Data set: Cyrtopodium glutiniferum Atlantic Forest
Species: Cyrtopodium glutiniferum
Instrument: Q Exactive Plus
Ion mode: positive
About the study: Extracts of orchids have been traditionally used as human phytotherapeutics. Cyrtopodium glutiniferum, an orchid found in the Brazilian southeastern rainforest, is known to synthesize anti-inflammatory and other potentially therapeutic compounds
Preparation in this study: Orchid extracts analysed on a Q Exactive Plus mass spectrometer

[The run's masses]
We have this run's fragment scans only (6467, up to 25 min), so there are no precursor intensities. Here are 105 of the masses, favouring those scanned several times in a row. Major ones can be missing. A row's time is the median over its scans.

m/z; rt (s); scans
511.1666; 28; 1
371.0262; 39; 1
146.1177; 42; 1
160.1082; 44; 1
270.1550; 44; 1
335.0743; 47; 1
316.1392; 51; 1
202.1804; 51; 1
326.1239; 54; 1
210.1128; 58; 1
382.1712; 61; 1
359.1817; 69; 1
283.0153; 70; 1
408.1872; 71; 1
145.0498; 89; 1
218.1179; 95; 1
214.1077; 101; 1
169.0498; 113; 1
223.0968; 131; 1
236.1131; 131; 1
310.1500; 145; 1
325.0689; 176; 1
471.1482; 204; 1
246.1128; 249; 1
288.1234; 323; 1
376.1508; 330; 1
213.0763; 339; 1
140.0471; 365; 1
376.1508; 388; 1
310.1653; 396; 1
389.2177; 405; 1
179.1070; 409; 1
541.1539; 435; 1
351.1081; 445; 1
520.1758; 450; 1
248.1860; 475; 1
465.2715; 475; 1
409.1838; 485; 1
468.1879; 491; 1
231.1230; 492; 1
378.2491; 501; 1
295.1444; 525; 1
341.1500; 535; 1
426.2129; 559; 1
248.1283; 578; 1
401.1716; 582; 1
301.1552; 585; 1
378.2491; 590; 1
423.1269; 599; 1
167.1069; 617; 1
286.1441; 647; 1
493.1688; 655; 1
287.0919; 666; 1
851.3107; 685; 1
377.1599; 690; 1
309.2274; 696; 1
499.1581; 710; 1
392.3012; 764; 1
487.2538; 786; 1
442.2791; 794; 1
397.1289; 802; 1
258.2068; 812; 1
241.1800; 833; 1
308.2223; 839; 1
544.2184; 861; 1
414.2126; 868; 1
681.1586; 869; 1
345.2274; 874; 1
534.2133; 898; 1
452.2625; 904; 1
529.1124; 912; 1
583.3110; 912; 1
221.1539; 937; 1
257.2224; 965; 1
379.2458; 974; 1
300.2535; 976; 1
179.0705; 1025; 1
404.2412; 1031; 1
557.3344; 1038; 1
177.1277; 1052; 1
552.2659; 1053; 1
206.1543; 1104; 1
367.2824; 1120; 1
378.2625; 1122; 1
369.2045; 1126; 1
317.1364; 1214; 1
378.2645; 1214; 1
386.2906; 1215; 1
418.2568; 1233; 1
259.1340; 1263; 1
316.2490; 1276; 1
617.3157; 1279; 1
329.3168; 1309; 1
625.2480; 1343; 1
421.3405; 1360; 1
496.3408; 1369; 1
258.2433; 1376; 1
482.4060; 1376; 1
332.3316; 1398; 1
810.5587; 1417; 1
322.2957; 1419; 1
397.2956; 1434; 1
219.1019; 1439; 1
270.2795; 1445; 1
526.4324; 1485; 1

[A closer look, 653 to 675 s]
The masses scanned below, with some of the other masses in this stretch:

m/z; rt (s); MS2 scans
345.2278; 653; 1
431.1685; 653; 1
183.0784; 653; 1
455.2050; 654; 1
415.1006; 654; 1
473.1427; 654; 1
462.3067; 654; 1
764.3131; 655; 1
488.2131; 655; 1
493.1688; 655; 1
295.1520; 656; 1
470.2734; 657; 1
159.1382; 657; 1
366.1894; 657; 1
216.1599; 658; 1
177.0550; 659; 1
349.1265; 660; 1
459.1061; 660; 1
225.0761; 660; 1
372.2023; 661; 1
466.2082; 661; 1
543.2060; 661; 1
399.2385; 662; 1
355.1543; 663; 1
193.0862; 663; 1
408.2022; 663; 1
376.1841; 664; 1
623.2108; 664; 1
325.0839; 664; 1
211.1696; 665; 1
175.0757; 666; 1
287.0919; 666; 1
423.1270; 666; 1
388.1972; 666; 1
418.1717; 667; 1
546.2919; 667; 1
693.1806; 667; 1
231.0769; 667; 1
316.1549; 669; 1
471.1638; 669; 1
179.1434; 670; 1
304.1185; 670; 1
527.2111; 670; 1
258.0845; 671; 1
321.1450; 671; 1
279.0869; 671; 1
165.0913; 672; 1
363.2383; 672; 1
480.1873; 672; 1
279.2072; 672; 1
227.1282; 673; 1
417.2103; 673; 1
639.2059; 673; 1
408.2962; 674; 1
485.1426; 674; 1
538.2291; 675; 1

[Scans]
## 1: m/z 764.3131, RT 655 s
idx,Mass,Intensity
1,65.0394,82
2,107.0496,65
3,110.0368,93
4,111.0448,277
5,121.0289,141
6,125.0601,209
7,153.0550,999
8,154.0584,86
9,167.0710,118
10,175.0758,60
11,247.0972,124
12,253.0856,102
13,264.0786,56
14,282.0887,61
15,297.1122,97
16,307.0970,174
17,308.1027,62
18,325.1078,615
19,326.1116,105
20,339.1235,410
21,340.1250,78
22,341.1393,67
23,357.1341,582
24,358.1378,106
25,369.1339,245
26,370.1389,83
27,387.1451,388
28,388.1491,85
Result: Peaks explained: 357.1341 C20H21O6+, 339.1235 C20H19O5+, 325.1078 C19H17O5+, 153.0550 C8H9O3+. Ion C37H50NO16+, likely [M+NH4]+ of C37H46O16; structure open.

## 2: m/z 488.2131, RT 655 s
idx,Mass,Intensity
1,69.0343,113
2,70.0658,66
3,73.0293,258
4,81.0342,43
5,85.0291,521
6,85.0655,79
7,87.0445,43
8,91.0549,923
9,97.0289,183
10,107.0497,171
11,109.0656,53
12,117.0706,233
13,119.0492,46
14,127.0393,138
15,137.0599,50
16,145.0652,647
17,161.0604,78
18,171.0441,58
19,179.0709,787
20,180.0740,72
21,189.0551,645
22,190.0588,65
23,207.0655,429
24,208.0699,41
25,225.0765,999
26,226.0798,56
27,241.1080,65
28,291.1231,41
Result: Assigned ions: 225.0765 C11H13O5+, 179.0709 C10H11O3+, 145.0652 C10H9O+, 91.0549 C7H7+. Ion C22H34NO11+, likely [M+NH4]+ of C22H30O11; structure open.

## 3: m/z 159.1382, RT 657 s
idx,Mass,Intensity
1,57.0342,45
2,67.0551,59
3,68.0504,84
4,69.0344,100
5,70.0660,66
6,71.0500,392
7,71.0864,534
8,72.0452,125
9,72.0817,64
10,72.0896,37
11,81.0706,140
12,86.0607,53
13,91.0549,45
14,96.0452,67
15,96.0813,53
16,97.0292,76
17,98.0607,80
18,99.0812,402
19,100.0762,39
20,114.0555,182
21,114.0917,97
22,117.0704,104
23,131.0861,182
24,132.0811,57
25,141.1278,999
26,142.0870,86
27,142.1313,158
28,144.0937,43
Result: Assigned product ions: 141.1278 C9H17O+, 71.0864 C5H11+. Ion C9H19O2+, likely [M+H]+ of C9H18O2; structure open.
Possible structures for C9H18O2 [M+H]+ (probability): 1-hydroxynonan-4-one, CCCCCC(=O)CCCO: 19%; something else: 81%

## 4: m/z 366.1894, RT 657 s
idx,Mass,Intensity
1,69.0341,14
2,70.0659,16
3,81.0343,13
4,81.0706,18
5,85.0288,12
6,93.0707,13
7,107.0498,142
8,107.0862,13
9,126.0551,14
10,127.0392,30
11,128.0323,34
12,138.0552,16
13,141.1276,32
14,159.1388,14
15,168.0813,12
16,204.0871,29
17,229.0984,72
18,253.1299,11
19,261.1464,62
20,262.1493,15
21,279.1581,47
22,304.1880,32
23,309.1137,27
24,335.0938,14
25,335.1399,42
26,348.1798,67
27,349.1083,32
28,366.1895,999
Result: Fragments: 348.1798 C17H27NNaO5+, 279.1581 C14H24NaO4+, 261.1464 C14H22NaO3+, 141.1276 C9H17O+, 128.0323 C3H7NNaO3+, 107.0498 C7H7O+. Ion C17H29NNaO6+, likely [M+Na]+ of C17H29NO6; structure open.

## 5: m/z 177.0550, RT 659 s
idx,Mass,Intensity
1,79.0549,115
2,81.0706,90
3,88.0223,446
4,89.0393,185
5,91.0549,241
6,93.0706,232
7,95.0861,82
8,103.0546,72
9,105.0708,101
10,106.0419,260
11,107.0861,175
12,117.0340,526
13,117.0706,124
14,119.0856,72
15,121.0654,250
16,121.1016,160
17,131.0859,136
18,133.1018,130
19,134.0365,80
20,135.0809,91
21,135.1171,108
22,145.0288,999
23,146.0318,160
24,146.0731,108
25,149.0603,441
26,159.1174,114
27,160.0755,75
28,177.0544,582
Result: Neutral losses: CO to 149.0603, CH4O to 145.0288, C2H4O2 to 117.0340, C3H2O3 to 91.0549. Fragments: 149.0603 C9H9O2+, 145.0288 C9H5O2+, 121.0654 C8H9O+, 117.0340 C8H5O+. Ion C10H9O3+, likely [M+H]+ of C10H8O3; structure open.

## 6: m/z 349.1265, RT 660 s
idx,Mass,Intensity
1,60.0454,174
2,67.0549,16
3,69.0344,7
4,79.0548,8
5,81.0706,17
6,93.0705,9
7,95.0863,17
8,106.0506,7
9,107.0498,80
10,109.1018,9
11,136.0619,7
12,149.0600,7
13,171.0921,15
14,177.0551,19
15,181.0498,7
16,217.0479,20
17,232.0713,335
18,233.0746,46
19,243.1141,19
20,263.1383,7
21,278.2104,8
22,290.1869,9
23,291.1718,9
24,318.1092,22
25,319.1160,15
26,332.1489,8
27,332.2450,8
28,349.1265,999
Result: Assigned ions: 217.0479 C10H10NaO4+, 107.0498 C7H7O+. Ion C16H22NaO7+, likely [M+Na]+ of C16H22O7; structure open.
Possible structures for C16H22O7 [M+Na]+ (probability): COc1cc(C=CCO)cc(OC)c1OC(CO)COC(C)=O (in silico): 7%; COC(=O)C(C)(O)COc1c(OC)cc(C=CCO)cc1OC (in silico): 3%; something else: 90%

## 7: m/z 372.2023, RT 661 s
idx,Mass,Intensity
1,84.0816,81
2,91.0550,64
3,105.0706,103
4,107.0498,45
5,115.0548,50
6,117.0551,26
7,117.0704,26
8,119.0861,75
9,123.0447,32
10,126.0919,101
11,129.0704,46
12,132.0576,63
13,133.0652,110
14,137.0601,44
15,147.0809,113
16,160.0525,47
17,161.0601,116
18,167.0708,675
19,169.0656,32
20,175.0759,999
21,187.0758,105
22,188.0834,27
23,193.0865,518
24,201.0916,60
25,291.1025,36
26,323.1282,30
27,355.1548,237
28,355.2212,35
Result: Peaks explained: 193.0865 C11H13O3+, 175.0759 C11H11O2+, 167.0708 C9H11O3+. Ion C18H30NO7+, likely [M+NH4]+ of C18H26O7; structure open.

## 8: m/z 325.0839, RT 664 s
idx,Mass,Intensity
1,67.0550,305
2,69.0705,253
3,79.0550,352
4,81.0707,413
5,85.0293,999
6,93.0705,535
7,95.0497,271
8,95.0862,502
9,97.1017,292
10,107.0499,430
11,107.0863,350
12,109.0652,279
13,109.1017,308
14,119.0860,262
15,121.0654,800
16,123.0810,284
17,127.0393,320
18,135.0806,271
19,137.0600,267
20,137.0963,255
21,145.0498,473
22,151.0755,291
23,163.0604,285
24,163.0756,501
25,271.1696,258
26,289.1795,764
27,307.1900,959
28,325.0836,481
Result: Low-mass fragments fit 121.0654 C8H9O+, 107.0499 C7H7O+, 95.0862 C7H11+, 93.0705 C7H9+, 85.0293 C4H5O2+.

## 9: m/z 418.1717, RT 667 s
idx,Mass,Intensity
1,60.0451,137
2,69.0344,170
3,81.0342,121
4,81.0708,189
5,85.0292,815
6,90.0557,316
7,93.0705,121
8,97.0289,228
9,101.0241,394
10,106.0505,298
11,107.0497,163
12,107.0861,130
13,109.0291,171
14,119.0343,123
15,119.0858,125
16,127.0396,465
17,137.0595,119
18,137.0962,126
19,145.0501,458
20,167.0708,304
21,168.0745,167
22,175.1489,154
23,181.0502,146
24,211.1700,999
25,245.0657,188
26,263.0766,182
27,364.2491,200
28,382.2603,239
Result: Fragments: 211.1700 C13H23O2+, 127.0396 C6H7O3+, 85.0292 C4H5O2+. Ion formula probably C18H28NO10+.

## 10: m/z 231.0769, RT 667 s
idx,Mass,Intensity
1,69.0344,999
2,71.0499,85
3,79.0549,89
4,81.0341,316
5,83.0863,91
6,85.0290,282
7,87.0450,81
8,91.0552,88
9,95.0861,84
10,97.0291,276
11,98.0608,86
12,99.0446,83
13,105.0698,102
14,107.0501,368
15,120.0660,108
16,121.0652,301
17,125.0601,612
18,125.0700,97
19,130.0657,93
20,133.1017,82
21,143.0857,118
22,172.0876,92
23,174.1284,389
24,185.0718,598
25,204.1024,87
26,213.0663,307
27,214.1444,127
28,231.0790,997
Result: Peaks explained: 213.0663 C12H9N2O2+, 185.0718 C11H9N2O+, 121.0652 C8H9O+, 107.0501 C7H7O+, 81.0341 C5H5O+, 69.0344 C4H5O+. The ion is C12H11N2O3+.

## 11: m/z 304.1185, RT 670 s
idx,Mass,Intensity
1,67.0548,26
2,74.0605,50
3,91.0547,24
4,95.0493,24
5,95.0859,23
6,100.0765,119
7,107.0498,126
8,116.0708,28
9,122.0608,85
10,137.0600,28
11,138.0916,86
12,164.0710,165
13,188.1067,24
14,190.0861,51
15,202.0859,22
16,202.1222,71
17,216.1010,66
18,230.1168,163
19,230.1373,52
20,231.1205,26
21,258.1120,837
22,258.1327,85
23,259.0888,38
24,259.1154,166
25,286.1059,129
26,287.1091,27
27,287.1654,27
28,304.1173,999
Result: Low-mass fragments fit 138.0916 C8H12NO+, 122.0608 C7H8NO+, 107.0498 C7H7O+, 100.0765 C5H10NO+, 74.0605 C3H8NO+.

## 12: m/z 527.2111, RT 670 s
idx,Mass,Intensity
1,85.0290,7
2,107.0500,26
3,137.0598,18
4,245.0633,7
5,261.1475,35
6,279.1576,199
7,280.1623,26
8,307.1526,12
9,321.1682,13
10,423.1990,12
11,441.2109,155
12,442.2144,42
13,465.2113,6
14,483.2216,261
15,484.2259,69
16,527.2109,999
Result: Fragment formulas: 483.2216 C22H36NaO10+, 279.1576 C14H24NaO4+. Ion C23H36NaO12+, likely [M+Na]+ of C23H36O12; structure open.

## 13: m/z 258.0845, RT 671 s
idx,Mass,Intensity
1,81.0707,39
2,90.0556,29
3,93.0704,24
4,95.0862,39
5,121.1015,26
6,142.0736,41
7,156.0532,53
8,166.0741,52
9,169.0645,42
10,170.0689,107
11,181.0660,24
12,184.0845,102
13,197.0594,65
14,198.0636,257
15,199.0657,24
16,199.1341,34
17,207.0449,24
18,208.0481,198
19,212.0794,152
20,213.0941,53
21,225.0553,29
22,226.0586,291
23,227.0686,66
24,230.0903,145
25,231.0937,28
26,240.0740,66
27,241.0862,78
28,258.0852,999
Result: Neutral losses: CO to 230.0903, CH4O to 226.0586, CH2O2 to 212.0794, C2H4O2 to 198.0636. The ion is C15H13O4+. What was isolated is the M+1 isotope of that ion.

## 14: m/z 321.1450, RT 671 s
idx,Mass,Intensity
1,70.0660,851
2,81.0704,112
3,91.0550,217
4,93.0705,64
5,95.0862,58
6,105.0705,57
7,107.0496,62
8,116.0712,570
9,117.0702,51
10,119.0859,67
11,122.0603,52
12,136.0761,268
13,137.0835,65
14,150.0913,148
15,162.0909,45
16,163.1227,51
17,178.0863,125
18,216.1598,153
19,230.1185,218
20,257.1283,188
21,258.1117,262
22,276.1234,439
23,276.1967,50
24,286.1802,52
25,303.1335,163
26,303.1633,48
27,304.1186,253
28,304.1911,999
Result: Neutral losses: NH3 to 304.1186, CH3NO to 276.1234. Fragments: 276.1234 C15H18NO4+, 116.0712 C5H10NO2+, 70.0660 C4H8N+. Ion formula probably C16H21N2O5+. Class: Carboxylic acids and derivatives.

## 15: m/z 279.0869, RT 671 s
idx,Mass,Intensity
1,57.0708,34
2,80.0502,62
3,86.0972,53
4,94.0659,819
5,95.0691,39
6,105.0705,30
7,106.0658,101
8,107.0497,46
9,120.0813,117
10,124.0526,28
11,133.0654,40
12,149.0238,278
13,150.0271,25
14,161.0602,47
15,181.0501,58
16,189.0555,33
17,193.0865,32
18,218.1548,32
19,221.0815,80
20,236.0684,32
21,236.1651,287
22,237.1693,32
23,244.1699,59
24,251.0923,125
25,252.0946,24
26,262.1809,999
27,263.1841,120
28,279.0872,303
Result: Neutral losses: CO to 251.0923. Low-mass fragments fit 149.0238 C8H5O3+, 120.0813 C8H10N+, 106.0658 C7H8N+, 94.0659 C6H8N+, 80.0502 C5H6N+.

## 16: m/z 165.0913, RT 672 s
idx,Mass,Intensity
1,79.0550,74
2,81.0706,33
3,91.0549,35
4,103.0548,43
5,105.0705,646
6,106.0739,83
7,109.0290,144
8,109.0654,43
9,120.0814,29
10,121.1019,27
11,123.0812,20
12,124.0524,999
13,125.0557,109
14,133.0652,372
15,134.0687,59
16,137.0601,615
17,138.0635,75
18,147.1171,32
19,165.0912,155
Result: Fragments: 137.0601 C8H9O2+, 105.0705 C8H9+. Ion C10H13O2+, likely [M+H]+ of C10H12O2; structure open.

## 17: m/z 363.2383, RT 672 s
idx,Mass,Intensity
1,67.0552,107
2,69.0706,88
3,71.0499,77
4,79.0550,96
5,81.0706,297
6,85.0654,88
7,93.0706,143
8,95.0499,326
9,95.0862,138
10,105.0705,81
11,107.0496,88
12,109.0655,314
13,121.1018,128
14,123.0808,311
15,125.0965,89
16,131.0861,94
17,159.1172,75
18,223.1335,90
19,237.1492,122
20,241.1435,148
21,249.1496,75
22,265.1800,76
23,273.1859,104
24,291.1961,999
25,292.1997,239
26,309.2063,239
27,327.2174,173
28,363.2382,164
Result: Assigned product ions: 291.1961 C18H27O3+, 109.0655 C7H9O+, 95.0499 C6H7O+. Ion C18H35O7+, likely [M+H]+ of C18H34O7; structure open.

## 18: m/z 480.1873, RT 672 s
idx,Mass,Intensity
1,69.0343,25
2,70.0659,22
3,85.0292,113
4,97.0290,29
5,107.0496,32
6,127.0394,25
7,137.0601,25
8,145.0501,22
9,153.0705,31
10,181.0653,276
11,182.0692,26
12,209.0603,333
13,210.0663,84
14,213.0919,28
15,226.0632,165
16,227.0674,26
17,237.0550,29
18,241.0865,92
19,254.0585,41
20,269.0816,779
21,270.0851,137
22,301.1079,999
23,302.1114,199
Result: Fragment formulas: 301.1079 C17H17O5+, 269.0816 C16H13O4+, 209.0603 C14H9O2+, 181.0653 C13H9O+. Ion C23H30NO10+, likely [M+NH4]+ of C23H26O10; structure open.

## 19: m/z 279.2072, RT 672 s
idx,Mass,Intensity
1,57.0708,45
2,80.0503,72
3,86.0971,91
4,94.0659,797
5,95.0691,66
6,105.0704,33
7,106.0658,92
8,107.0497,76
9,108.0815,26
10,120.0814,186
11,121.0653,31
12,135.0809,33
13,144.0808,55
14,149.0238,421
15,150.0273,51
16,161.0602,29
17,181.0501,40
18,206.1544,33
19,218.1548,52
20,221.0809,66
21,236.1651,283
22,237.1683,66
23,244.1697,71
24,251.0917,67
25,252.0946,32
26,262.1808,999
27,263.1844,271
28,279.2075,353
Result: Assigned ions: 262.1808 C16H24NO2+, 236.1651 C14H22NO2+, 120.0814 C8H10N+, 106.0658 C7H8N+, 94.0659 C6H8N+, 86.0971 C5H12N+. The ion is C16H27N2O2+.

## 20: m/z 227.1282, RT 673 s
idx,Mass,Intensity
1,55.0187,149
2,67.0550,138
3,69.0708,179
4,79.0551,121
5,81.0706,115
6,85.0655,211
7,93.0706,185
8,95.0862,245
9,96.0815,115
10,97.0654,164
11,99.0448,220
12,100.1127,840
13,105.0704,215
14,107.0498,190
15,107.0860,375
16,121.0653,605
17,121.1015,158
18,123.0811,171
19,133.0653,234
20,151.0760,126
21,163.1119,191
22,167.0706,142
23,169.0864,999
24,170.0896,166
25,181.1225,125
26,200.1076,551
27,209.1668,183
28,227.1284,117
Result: Neutral losses: CH2O2 to 181.1225, CH2O2 + H2O to 163.1119, C5H8O4 to 95.0862, C6H10O4 to 81.0706. Fragment formulas: 169.0864 C9H13O3+, 121.0653 C8H9O+, 107.0860 C8H11+. Ion C12H19O4+, likely [M+H]+ of C12H18O4; structure open.

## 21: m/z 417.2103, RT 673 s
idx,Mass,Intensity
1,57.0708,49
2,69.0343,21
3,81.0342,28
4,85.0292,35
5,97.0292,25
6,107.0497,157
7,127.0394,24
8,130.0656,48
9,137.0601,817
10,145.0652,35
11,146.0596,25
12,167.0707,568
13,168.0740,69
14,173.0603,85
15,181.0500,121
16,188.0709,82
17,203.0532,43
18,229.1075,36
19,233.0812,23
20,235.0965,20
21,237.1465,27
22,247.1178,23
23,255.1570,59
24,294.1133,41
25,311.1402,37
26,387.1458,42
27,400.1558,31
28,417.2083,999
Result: Low-mass fragments fit 130.0656 C9H8N+, 107.0497 C7H7O+.

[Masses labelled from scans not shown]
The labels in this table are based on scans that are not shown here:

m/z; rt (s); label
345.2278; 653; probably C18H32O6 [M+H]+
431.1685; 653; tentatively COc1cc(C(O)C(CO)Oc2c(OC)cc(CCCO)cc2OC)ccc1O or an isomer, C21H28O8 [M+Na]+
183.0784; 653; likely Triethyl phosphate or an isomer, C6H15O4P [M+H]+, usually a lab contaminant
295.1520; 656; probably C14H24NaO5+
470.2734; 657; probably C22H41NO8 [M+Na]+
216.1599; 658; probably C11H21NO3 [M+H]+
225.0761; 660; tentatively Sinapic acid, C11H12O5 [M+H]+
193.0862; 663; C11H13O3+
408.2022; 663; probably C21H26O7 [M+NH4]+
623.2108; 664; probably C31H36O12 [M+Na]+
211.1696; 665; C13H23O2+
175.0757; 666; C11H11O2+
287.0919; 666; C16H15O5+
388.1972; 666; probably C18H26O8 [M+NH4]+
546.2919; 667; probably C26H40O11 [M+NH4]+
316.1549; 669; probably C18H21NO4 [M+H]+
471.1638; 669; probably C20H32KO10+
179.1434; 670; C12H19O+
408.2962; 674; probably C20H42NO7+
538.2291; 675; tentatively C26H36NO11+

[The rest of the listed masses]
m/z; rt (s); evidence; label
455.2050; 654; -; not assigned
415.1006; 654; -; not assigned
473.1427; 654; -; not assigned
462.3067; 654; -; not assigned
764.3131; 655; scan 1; probably C37H46O16 [M+NH4]+
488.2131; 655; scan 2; probably C22H30O11 [M+NH4]+
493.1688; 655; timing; probably [M+Na]+ of the molecule that gives 488.2131 (C22H30O11)
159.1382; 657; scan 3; probably C9H18O2 [M+H]+
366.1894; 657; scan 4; probably C17H29NO6 [M+Na]+
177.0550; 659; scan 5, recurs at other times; probably C10H8O3 [M+H]+ (perhaps background, or a peak's tail)
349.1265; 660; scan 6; probably C16H22O7 [M+Na]+
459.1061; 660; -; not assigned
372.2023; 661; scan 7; probably C18H26O7 [M+NH4]+
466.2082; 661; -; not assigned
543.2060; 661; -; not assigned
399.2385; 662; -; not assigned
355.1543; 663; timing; probably [M+H-2H2O]+ of the molecule that gives 408.2022 (C21H26O7)
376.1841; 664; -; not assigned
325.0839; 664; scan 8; not assigned
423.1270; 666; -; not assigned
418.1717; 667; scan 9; tentatively C18H28NO10+
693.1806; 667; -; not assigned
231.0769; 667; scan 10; C12H11N2O3+
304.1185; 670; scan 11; not assigned
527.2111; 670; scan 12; probably C23H36O12 [M+Na]+
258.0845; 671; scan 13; perhaps an isotope peak of C15H13O4+
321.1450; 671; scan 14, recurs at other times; tentatively C16H21N2O5+ (perhaps background, or a peak's tail)
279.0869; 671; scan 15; not assigned
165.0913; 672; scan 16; probably C10H12O2 [M+H]+
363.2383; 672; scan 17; probably C18H34O7 [M+H]+
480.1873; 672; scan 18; probably C23H26O10 [M+NH4]+
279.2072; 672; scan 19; C16H27N2O2+
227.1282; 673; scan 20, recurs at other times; probably C12H18O4 [M+H]+ (perhaps background, or a peak's tail)
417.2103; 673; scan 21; not assigned
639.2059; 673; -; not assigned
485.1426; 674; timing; probably [M+Na]+ of the molecule that gives 480.1873 (C23H26O10)

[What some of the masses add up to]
- At 655 s, 2 masses probably come from one molecule, C22H30O11: 488.2131 [M+NH4]+ and 493.1688 [M+Na]+.
- At 663 s, 2 masses probably come from one molecule, C21H26O7: 408.2022 [M+NH4]+ and 355.1543 [M+H-2H2O]+.
- At 672 s, 2 masses probably come from one molecule, C23H26O10: 480.1873 [M+NH4]+ and 485.1426 [M+Na]+.